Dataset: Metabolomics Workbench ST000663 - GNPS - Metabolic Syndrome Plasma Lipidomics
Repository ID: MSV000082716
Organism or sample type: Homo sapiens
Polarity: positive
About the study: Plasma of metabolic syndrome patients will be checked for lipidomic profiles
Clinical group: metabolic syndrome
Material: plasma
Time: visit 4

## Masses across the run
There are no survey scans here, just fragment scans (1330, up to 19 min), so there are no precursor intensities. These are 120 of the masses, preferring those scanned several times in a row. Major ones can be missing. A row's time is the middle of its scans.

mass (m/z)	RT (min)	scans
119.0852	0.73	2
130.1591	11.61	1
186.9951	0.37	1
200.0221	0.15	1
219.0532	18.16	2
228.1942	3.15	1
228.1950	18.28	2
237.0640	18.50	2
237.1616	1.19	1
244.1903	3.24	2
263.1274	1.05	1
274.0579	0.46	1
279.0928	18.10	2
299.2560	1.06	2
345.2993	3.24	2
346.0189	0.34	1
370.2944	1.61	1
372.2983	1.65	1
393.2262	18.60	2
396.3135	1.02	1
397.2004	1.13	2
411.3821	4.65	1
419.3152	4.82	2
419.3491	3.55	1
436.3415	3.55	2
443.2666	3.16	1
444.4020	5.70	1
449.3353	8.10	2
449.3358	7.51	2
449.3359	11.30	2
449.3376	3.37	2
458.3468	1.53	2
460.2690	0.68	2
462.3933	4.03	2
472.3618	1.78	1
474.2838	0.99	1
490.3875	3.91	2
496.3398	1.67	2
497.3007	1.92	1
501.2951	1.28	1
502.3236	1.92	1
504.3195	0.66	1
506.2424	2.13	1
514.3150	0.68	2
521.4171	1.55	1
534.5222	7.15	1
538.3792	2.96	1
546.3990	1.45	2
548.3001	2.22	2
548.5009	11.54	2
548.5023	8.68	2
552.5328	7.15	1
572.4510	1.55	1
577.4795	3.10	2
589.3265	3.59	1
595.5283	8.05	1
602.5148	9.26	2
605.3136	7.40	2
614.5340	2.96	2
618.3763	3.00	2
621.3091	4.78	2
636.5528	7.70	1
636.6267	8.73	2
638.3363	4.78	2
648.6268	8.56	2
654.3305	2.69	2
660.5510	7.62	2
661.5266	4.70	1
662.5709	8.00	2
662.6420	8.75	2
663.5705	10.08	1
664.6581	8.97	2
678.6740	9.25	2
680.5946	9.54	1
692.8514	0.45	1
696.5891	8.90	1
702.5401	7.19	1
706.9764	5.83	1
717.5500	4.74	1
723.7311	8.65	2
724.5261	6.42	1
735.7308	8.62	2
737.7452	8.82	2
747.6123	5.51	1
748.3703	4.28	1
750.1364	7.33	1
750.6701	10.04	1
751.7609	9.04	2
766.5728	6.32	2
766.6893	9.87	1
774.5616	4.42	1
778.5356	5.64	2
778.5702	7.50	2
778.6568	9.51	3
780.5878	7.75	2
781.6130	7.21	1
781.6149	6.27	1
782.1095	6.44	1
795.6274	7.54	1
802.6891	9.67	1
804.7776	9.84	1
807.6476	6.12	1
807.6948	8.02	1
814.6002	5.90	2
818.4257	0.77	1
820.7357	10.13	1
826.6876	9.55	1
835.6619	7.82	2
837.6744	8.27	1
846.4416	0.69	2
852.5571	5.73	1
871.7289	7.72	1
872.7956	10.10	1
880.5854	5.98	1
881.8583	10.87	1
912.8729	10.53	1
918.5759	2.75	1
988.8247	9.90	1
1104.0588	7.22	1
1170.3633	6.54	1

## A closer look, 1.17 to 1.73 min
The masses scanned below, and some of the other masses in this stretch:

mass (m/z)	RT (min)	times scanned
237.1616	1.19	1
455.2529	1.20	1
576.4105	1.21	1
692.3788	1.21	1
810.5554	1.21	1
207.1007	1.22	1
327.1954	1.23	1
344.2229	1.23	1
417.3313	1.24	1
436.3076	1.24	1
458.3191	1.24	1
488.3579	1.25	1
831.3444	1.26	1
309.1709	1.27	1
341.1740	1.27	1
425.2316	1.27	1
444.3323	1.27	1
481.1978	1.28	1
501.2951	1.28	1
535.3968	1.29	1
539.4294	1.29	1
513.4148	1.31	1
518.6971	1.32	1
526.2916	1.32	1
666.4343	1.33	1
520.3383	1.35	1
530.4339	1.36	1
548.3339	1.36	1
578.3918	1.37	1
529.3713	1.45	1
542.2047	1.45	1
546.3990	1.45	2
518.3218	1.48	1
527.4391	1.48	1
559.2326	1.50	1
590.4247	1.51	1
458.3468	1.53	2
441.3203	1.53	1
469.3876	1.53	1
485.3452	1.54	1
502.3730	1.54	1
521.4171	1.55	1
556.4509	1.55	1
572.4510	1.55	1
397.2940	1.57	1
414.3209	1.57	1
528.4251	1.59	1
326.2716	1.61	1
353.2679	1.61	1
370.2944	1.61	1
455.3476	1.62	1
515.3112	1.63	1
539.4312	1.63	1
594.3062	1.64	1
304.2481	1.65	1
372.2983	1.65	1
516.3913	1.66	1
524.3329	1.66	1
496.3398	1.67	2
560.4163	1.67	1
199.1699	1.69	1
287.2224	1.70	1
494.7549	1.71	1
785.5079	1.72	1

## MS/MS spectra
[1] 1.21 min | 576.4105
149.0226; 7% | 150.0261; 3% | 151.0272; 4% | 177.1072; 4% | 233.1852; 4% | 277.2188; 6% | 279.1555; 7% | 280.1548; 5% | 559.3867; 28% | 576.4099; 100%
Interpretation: Likely Anapoe-X-114, CC(C)(C)CC(C)(C)c1ccc(OCCOCCOCCOCCOCCOCCOCCOCCO)cc1 (C30H54O9, [M+NH4]+). Confidence 0.70. Likely class: Benzene and substituted derivatives. This scan alone may not settle the call.
Peak assignments:
  149.0226 C8H5O3+
  151.0272 C7H5NO3+•
  280.1548 C15H22NO4+
  559.3867 C30H55O9+ (NH3 lost)
  576.4099 precursor
Chance of each structure for C30H54O9 [M+NH4]+:
  Anapoe-X-114, CC(C)(C)CC(C)(C)c1ccc(OCCOCCOCCOCCOCCOCCOCCOCCO)cc1 70%
  CCCCCCCCc1ccc(OCCOCCOCCOCCOCCOCCOCCOCCO)cc1 3%
  not listed 27%

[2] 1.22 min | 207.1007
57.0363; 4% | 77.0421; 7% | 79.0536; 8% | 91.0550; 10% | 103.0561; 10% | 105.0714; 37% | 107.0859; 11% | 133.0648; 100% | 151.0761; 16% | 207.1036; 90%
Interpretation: Low-mass fragments fit 107.0859 C8H11+, 91.0550 C7H7+.

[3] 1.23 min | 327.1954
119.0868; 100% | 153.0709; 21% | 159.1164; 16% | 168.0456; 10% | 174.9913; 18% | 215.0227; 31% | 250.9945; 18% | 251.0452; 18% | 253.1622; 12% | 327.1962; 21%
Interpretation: Best ion formula, uncertain: C21H27O3+. Confidence 0.54.
Peak assignments:
  119.0868 C9H11+
  153.0709 C12H9+
  159.1164 C12H15+
  327.1962 precursor

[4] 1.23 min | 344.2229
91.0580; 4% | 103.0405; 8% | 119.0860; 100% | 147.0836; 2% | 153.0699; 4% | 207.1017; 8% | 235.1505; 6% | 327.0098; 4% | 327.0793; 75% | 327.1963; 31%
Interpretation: Losses from the precursor: NH3 to 327.1963. Low-mass fragments fit 119.0860 C9H11+.

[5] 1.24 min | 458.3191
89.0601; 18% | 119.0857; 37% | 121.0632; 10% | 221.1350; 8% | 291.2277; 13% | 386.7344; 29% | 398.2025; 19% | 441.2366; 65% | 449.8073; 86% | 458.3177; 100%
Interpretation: Low-mass fragments fit 119.0857 C9H11+, 89.0601 C4H9O2+. Commonly read as 89.0601 (polyethylene glycol unit), though other structures fit.

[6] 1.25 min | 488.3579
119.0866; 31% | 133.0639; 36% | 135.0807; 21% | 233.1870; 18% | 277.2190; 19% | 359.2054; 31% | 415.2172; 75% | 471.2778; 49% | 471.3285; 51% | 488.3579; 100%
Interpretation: Best ion formula, uncertain: C26H50NO7+. This scan alone may not settle the call.

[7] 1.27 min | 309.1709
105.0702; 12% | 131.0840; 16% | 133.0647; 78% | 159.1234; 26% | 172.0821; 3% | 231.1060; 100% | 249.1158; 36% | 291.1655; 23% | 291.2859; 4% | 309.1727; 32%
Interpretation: Low-mass fragments fit 159.1234 C6H15N4O+, 105.0702 C8H9+. Formula candidates: C18H21N4O+, score 0.36.

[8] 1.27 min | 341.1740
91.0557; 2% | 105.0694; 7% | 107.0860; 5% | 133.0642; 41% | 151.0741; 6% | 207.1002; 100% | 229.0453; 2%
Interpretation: Low-mass fragments fit 107.0860 C8H11+, 105.0694 C8H9+.

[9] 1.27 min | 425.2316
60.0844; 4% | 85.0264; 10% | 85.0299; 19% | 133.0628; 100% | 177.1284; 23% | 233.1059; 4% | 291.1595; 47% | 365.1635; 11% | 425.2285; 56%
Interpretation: Formula candidates: C27H29N4O+, score 0.23.

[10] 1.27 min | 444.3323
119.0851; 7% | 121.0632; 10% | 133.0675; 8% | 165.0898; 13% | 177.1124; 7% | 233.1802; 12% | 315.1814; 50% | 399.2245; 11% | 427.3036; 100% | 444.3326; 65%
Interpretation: [M+NH4]+ of C24H42O6; best candidate, uncertain: CC(C)(C)CC(C)(C)c1ccc(OCCOCCOCCOCCOCCO)cc1. This scan alone may not settle the call. Confidence 0.70.
Peak assignments:
  119.0851 C9H11+
  315.1814 C16H27O6+
  427.3036 C24H43O6+ (NH3 lost)
  444.3326 precursor
Chance of each structure for C24H42O6 [M+NH4]+:
  CC(C)(C)CC(C)(C)c1ccc(OCCOCCOCCOCCOCCO)cc1 70%
  CCCCCC(C)(C)c1ccc(OCCOCCOCCOCCOCCO)cc1 3%
  not listed 27%

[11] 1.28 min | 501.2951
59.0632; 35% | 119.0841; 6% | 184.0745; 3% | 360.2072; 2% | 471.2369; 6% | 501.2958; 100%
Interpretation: Best ion formula, uncertain: C26H46O7P+. This ion alone may not settle the call.

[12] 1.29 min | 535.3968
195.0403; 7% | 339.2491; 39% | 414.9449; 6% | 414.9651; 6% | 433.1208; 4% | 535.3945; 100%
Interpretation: C30H56NaO6+; most likely C30H56O6 as [M+Na]+. No structure assigned. This ion alone may not settle the call. Confidence 0.75.
Peak assignments:
  339.2491 C18H36NaO4+
  535.3945 precursor

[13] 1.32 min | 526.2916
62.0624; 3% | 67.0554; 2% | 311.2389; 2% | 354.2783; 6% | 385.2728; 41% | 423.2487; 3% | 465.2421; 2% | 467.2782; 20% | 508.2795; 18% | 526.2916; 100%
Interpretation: LPE 22:6, C27H44NO7P, [M+H]+; lysophosphatidylethanolamine by its class-specific fragments.
Peak assignments:
  67.0554 C5H7+
  311.2389 C22H31O+
  423.2487 C20H40O7P+
  465.2421 C25H38O6P+ (C2H7NO lost)
  467.2782 C25H42NO5P+•
  508.2795 C27H43NO6P+ (H2O lost)
  526.2916 precursor

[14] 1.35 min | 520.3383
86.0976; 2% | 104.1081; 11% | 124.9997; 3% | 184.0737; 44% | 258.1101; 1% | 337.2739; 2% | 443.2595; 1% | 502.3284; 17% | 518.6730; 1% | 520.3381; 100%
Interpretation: [M+H]+ of LPC 18:2, C26H50NO7P (rule-based lipid annotation).
Peak assignments:
  86.0976 C5H12N+
  104.1081 C5H14NO+
  124.9997 C2H6O4P+
  184.0737 C5H15NO4P+
  337.2739 C21H37O3+
  502.3284 C26H49NO6P+ (H2O lost)
  520.3381 precursor

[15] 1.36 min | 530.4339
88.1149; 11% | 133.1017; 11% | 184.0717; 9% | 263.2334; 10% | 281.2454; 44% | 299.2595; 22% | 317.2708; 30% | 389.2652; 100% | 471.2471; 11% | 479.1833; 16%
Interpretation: Low-mass fragments fit 133.1017 C10H13+.

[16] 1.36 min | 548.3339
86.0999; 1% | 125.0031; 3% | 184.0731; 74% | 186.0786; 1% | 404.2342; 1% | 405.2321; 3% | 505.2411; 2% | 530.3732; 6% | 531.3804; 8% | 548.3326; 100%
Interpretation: Best ion formula, uncertain: C27H51NO8P+. Confidence 0.82.
Peak assignments:
  184.0731 C5H15NO4P+
  548.3326 precursor

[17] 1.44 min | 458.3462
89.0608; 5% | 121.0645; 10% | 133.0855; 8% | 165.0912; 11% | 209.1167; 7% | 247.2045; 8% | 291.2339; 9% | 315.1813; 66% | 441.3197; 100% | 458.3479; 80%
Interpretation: C25H48NO6+; most likely C25H44O6 as [M+NH4]+. No structure assigned. Confidence 0.99. Likely class: Benzene and substituted derivatives.
Peak assignments:
  121.0645 C8H9O+
  165.0912 C10H13O2+
  209.1167 C12H17O3+
  247.2045 C17H27O+
  315.1813 C16H27O6+
  441.3197 C25H45O6+ (NH3 lost)
  458.3479 precursor
Chance of each structure for C25H44O6 [M+NH4]+:
  CCCCCCC(C)(C)c1ccc(OCCOCCOCCOCCOCCO)cc1 50%
  CCCCCCCCCc1ccc(OCCOCCOCCOCCOCCO)cc1 6%
  CCC(C)CCC(CC)c1ccc(OCCOCCOCCOCCOCCO)cc1 4%
  CCCCCC(C)(CC)c1ccc(OCCOCCOCCOCCOCCO)cc1 4%
  not listed 36%

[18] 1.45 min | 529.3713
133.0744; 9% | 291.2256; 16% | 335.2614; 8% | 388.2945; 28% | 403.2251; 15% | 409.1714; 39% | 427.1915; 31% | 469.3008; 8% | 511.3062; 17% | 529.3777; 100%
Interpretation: Best ion formula, uncertain: C29H53O8+. This ion alone may not settle the call.

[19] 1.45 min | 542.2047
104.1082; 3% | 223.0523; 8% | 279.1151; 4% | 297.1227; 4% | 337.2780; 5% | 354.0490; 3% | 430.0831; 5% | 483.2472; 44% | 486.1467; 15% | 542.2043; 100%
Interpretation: Losses from the precursor: C4H8 to 486.1467. Low-mass fragments fit 104.1082 C5H14NO+.

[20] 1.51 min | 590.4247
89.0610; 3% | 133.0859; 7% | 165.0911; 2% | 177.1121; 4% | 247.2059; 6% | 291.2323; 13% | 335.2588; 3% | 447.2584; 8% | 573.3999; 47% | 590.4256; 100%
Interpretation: C31H60NO9+; most likely C31H56O9 as [M+NH4]+. No structure assigned. Confidence 0.95. Likely class: Phenol ethers.
Peak assignments:
  165.0911 C10H13O2+
  247.2059 C17H27O+
  291.2323 C19H31O2+
  447.2584 C22H39O9+
  573.3999 C31H57O9+ (NH3 lost)
  590.4256 precursor
Chance of each structure for C31H56O9 [M+NH4]+:
  CCCCCCCCCc1ccc(OCCOCCOCCOCCOCCOCCOCCOCCO)cc1 43%
  CCCCCCC(C)(C)c1ccc(OCCOCCOCCOCCOCCOCCOCCOCCO)cc1 11%
  CCCCC(CCCC)c1ccc(OCCOCCOCCOCCOCCOCCOCCOCCO)cc1 4%
  CCC(C)CCC(CC)c1ccc(OCCOCCOCCOCCOCCOCCOCCOCCO)cc1 4%
  not listed 38%

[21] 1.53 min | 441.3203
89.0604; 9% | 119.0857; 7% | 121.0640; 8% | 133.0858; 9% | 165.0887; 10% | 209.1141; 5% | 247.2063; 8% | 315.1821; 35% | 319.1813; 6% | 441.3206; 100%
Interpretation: Appears at about the same time as scan 17, and together they fit one molecule, C25H44O6, as [M+NH4]+ there and [M+H]+ here. That would make the ion C25H45O6+.
Peak assignments:
  119.0857 C9H11+
  121.0640 C8H9O+
  247.2063 C17H27O+
  315.1821 C16H27O6+
  441.3206 precursor
Chance of each structure for C25H44O6 [M+H]+:
  CCCCCCC(C)(C)c1ccc(OCCOCCOCCOCCOCCO)cc1 23%
  CCCCCCCCCc1ccc(OCCOCCOCCOCCOCCO)cc1 22%
  not listed 55%

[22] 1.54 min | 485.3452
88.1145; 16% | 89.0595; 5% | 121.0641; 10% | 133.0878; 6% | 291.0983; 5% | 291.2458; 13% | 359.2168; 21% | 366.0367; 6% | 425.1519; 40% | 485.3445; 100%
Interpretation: Ion formula C27H49O7+; adduct and structure open. This scan alone may not settle the call.

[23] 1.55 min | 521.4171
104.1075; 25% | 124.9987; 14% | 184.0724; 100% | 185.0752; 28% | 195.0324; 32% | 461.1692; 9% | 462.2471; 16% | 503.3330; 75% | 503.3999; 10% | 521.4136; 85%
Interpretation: Low-mass fragments fit 104.1075 C5H14NO+. Commonly read as 104.1075 (choline), though other structures fit.

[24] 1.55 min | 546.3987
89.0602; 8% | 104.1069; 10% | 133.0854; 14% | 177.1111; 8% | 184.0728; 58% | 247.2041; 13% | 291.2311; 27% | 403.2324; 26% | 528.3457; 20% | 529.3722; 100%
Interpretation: Losses from the precursor: NH3 to 529.3722. Low-mass fragments fit 104.1069 C5H14NO+, 89.0602 C4H9O2+.

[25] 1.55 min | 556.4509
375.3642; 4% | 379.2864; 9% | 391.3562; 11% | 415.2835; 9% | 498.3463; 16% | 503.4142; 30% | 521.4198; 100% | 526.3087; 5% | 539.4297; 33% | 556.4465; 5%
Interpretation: Best ion formula, uncertain: C32H62NO6+. Confidence 0.59.
Peak assignments:
  375.3642 C26H47O+
  391.3562 C26H47O2+
  521.4198 C32H57O5+ (H2O + NH3 lost)
  539.4297 C32H59O6+ (NH3 lost)
Chance of each structure for C32H58O6 [M+NH4]+:
  13,20-dioxodotriacontanedioic acid, O=C(O)CCCCCCCCCCCC(=O)CCCCCCC(=O)CCCCCCCCCCCC(=O)O 34%
  not listed 66%

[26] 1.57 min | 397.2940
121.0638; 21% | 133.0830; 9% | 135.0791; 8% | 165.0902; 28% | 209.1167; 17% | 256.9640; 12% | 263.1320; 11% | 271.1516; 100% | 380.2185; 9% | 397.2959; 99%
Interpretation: Ion formula C23H41O5+; adduct and structure open. This ion alone may not settle the call.

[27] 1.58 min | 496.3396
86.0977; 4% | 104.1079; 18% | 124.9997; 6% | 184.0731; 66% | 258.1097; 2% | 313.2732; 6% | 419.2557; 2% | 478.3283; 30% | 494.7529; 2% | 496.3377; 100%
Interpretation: [M+H]+ of LPC 16:0, C24H50NO7P (rule-based lipid annotation). Branching and the place of the chain on the backbone are not determined.
Peak assignments:
  86.0977 C5H12N+
  104.1079 C5H14NO+
  124.9997 C2H6O4P+
  184.0731 C5H15NO4P+
  313.2732 C19H37O3+
  478.3283 C24H49NO6P+ (H2O lost)
  496.3377 precursor

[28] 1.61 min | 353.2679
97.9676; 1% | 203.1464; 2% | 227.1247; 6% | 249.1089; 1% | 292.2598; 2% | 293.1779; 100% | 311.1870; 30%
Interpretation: Ion formula C21H37O4+; adduct and structure open. This ion alone may not settle the call. Much of the strong signal is not assigned to this ion.

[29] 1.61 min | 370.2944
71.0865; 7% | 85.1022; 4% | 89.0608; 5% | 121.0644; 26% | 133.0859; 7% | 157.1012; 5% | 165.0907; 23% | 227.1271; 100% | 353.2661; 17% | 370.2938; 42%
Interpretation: C21H40NO4+; most likely C21H36O4 as [M+NH4]+. No structure assigned. Confidence 0.98.
Peak assignments:
  71.0865 C5H11+
  121.0644 C8H9O+
  157.1012 C12H13+
  165.0907 C10H13O2+
  227.1271 C12H19O4+
  370.2938 precursor
Chance of each structure for C21H36O4 [M+NH4]+:
  CCCCCCC(C)(C)c1ccc(OCCOCCOCCO)cc1 38%
  not listed 62%

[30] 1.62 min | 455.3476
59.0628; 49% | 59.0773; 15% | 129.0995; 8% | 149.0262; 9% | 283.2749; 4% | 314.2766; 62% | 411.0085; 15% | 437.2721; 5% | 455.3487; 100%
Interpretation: Ion formula C25H47N2O5+; adduct and structure open. This ion alone may not settle the call.

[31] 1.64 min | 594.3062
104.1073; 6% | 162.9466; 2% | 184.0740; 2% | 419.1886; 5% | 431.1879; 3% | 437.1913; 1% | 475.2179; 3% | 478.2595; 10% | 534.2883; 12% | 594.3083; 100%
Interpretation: Losses from the precursor: C2H4O2 to 534.2883. Low-mass fragments fit 104.1073 C5H14NO+. Commonly read as 104.1073 (choline), though other structures fit.

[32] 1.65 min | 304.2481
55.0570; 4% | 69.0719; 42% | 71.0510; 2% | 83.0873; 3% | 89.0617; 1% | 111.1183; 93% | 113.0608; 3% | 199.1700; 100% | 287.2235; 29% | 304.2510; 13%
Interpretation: Ion formula C16H34NO4+; adduct and structure open. This ion alone may not settle the call.

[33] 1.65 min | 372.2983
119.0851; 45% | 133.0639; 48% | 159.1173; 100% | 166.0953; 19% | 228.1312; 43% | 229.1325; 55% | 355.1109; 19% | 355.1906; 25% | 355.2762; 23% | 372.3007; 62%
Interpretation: Low-mass fragments fit 159.1173 C12H15+, 119.0851 C9H11+.

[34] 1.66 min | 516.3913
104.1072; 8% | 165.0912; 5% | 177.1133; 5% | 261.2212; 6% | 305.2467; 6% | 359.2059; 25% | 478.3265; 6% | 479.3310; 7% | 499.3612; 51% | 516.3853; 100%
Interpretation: Low-mass fragments fit 104.1072 C5H14NO+. Commonly read as 104.1072 (choline), though other structures fit. Formula candidates: C28H54NO7+, score 0.27.

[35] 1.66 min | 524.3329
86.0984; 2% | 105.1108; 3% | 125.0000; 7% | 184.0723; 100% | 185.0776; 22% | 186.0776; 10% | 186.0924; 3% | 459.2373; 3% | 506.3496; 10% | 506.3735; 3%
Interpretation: C25H51NO8P+; most likely C25H50NO8P as [M+H]+. No structure assigned. Confidence 0.96. Likely class: Glycerophospholipids.
Peak assignments:
  125.0000 C2H6O4P+
  184.0723 C5H15NO4P+

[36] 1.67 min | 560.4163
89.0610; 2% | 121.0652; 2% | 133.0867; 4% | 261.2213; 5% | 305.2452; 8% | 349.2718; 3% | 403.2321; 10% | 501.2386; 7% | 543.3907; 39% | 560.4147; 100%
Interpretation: C30H58NO8+; most likely C30H54O8 as [M+NH4]+. No structure assigned. Confidence 0.95.
Peak assignments:
  121.0652 C8H9O+
  261.2213 C18H29O+
  403.2321 C20H35O8+
  543.3907 C30H55O8+ (NH3 lost)
  560.4147 precursor
Chance of each structure for C30H54O8 [M+NH4]+:
  CCCCCCCCCCc1ccc(OCCOCCOCCOCCOCCOCCOCCO)cc1 (in silico) 11%
  CCCCCCCC(C)(C)c1ccc(OCCOCCOCCOCCOCCOCCOCCO)cc1 (in silico) 4%
  not listed 85%

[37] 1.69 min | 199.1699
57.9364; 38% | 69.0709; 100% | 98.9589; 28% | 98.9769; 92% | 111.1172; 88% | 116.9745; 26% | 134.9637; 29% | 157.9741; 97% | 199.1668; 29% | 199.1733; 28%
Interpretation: Best ion formula, uncertain: C12H23O2+. This spectrum alone may not be enough to confirm it. Much of the strong signal is not assigned to this ion.

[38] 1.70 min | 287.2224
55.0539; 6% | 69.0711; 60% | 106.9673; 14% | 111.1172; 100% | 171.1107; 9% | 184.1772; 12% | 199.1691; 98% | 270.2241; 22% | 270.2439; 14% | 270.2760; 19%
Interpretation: Likely 2,2,4-Trimethyl-1,3-pentadienol diisobutyrate, CC(C)C(=O)OCC(C)(C)C(OC(=O)C(C)C)C(C)C (C16H30O4, [M+H]+). Confidence 0.84. Likely class: Carboxylic acids and derivatives. This scan alone may not settle the call.
Peak assignments:
  55.0539 C4H7+
  111.1172 C8H15+
  199.1691 C12H23O2+ (C4H8O2 lost)
Chance of each structure for C16H30O4 [M+H]+:
  2,2,4-Trimethyl-1,3-pentadienol diisobutyrate, CC(C)C(=O)OCC(C)(C)C(OC(=O)C(C)C)C(C)C 84%
  not listed 16%

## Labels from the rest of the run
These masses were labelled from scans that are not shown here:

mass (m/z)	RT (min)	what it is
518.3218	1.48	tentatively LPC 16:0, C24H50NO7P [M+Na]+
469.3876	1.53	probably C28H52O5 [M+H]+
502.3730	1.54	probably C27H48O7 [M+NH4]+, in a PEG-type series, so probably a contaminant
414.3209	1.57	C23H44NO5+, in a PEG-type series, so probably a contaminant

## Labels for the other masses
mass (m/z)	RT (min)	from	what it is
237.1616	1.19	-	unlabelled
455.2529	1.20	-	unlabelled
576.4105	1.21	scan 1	likely Anapoe-X-114, C30H54O9 [M+NH4]+, usually a lab contaminant
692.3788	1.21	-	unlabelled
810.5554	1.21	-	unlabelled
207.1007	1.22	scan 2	unlabelled
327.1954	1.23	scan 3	tentatively C21H27O3+
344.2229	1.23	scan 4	unlabelled
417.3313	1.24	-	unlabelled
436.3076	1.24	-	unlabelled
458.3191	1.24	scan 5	unlabelled
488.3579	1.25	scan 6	tentatively C26H50NO7+
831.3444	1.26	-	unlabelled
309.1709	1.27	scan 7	unlabelled
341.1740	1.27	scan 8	unlabelled
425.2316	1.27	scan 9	unlabelled
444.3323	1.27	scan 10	tentatively CC(C)(C)CC(C)(C)c1ccc(OCCOCCOCCOCCOCCO)cc1, C24H42O6 [M+NH4]+, usually a lab contaminant
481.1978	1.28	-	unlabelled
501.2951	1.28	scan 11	tentatively C26H46O7P+
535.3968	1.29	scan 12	probably C30H56O6 [M+Na]+
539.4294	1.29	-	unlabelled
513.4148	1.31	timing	probably [M+H]+ of the molecule that gives 535.3968 (C30H56O6)
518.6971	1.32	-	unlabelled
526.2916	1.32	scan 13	LPE 22:6, C27H44NO7P [M+H]+
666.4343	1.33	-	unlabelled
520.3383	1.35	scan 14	LPC 18:2, C26H50NO7P [M+H]+
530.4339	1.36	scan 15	unlabelled
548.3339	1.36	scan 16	tentatively C27H51NO8P+
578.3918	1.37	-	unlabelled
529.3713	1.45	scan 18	tentatively C29H53O8+, in a PEG-type series, so probably a contaminant
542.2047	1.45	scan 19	unlabelled
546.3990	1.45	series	likely a PEG-type polymer or detergent, one of a series with steps of C2H4O
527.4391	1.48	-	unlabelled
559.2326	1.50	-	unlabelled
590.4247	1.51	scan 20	probably C31H56O9 [M+NH4]+, in a PEG-type series, so probably a contaminant
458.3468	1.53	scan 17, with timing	probably [M+NH4]+ of the molecule that gives 441.3203 (C25H44O6), in a PEG-type series, so probably a contaminant
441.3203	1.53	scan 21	probably C25H44O6 [M+H]+, in a PEG-type series, so probably a contaminant
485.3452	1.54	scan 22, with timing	probably [M+H]+ of the molecule that gives 502.3730 (C27H48O7), in a PEG-type series, so probably a contaminant
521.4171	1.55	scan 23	unlabelled
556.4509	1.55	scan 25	tentatively C32H62NO6+
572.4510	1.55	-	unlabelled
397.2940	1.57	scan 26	probably C23H41O5+, in a PEG-type series, so probably a contaminant
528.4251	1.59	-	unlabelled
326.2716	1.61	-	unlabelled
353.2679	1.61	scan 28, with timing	probably [M+H]+ of the molecule that gives 370.2944 (C21H36O4), in a PEG-type series, so probably a contaminant
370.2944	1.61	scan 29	probably C21H36O4 [M+NH4]+, in a PEG-type series, so probably a contaminant
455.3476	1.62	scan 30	probably C25H47N2O5+
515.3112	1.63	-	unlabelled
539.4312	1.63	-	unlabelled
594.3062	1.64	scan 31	unlabelled
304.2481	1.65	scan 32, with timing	probably [M+NH4]+ of the molecule that gives 287.2224 (C16H30O4), usually a lab contaminant
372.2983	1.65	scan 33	unlabelled
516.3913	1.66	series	likely a PEG-type polymer or detergent, one of a series with steps of C2H4O
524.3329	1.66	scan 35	probably C25H50NO8P [M+H]+
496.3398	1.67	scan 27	LPC 16:0, C24H50NO7P [M+H]+
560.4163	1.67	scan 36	probably C30H54O8 [M+NH4]+, in a PEG-type series, so probably a contaminant
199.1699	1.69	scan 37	tentatively C12H23O2+ (the spectrum may be mixed)
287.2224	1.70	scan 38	likely 2,2,4-Trimethyl-1,3-pentadienol diisobutyrate, C16H30O4 [M+H]+, usually a lab contaminant
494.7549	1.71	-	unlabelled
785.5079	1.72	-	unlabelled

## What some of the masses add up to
- At 1.29 min, 2 masses probably come from one molecule, C30H56O6: 535.3968 [M+Na]+ and 513.4148 [M+H]+.
- At 1.53 min, 2 masses probably come from one molecule, C25H44O6, in a PEG-type series, so probably a contaminant: 441.3203 [M+H]+ and 458.3468 [M+NH4]+.
- At 1.54 min, 2 masses probably come from one molecule, C27H48O7, in a PEG-type series, so probably a contaminant: 502.3730 [M+NH4]+ and 485.3452 [M+H]+.
- At 1.61 min, 2 masses probably come from one molecule, C21H36O4, in a PEG-type series, so probably a contaminant: 370.2944 [M+NH4]+ and 353.2679 [M+H]+.
- At 1.70 min, 2 masses probably come from one molecule, likely 2,2,4-Trimethyl-1,3-pentadienol diisobutyrate (C16H30O4), usually a lab contaminant: 287.2224 [M+H]+ and 304.2481 [M+NH4]+.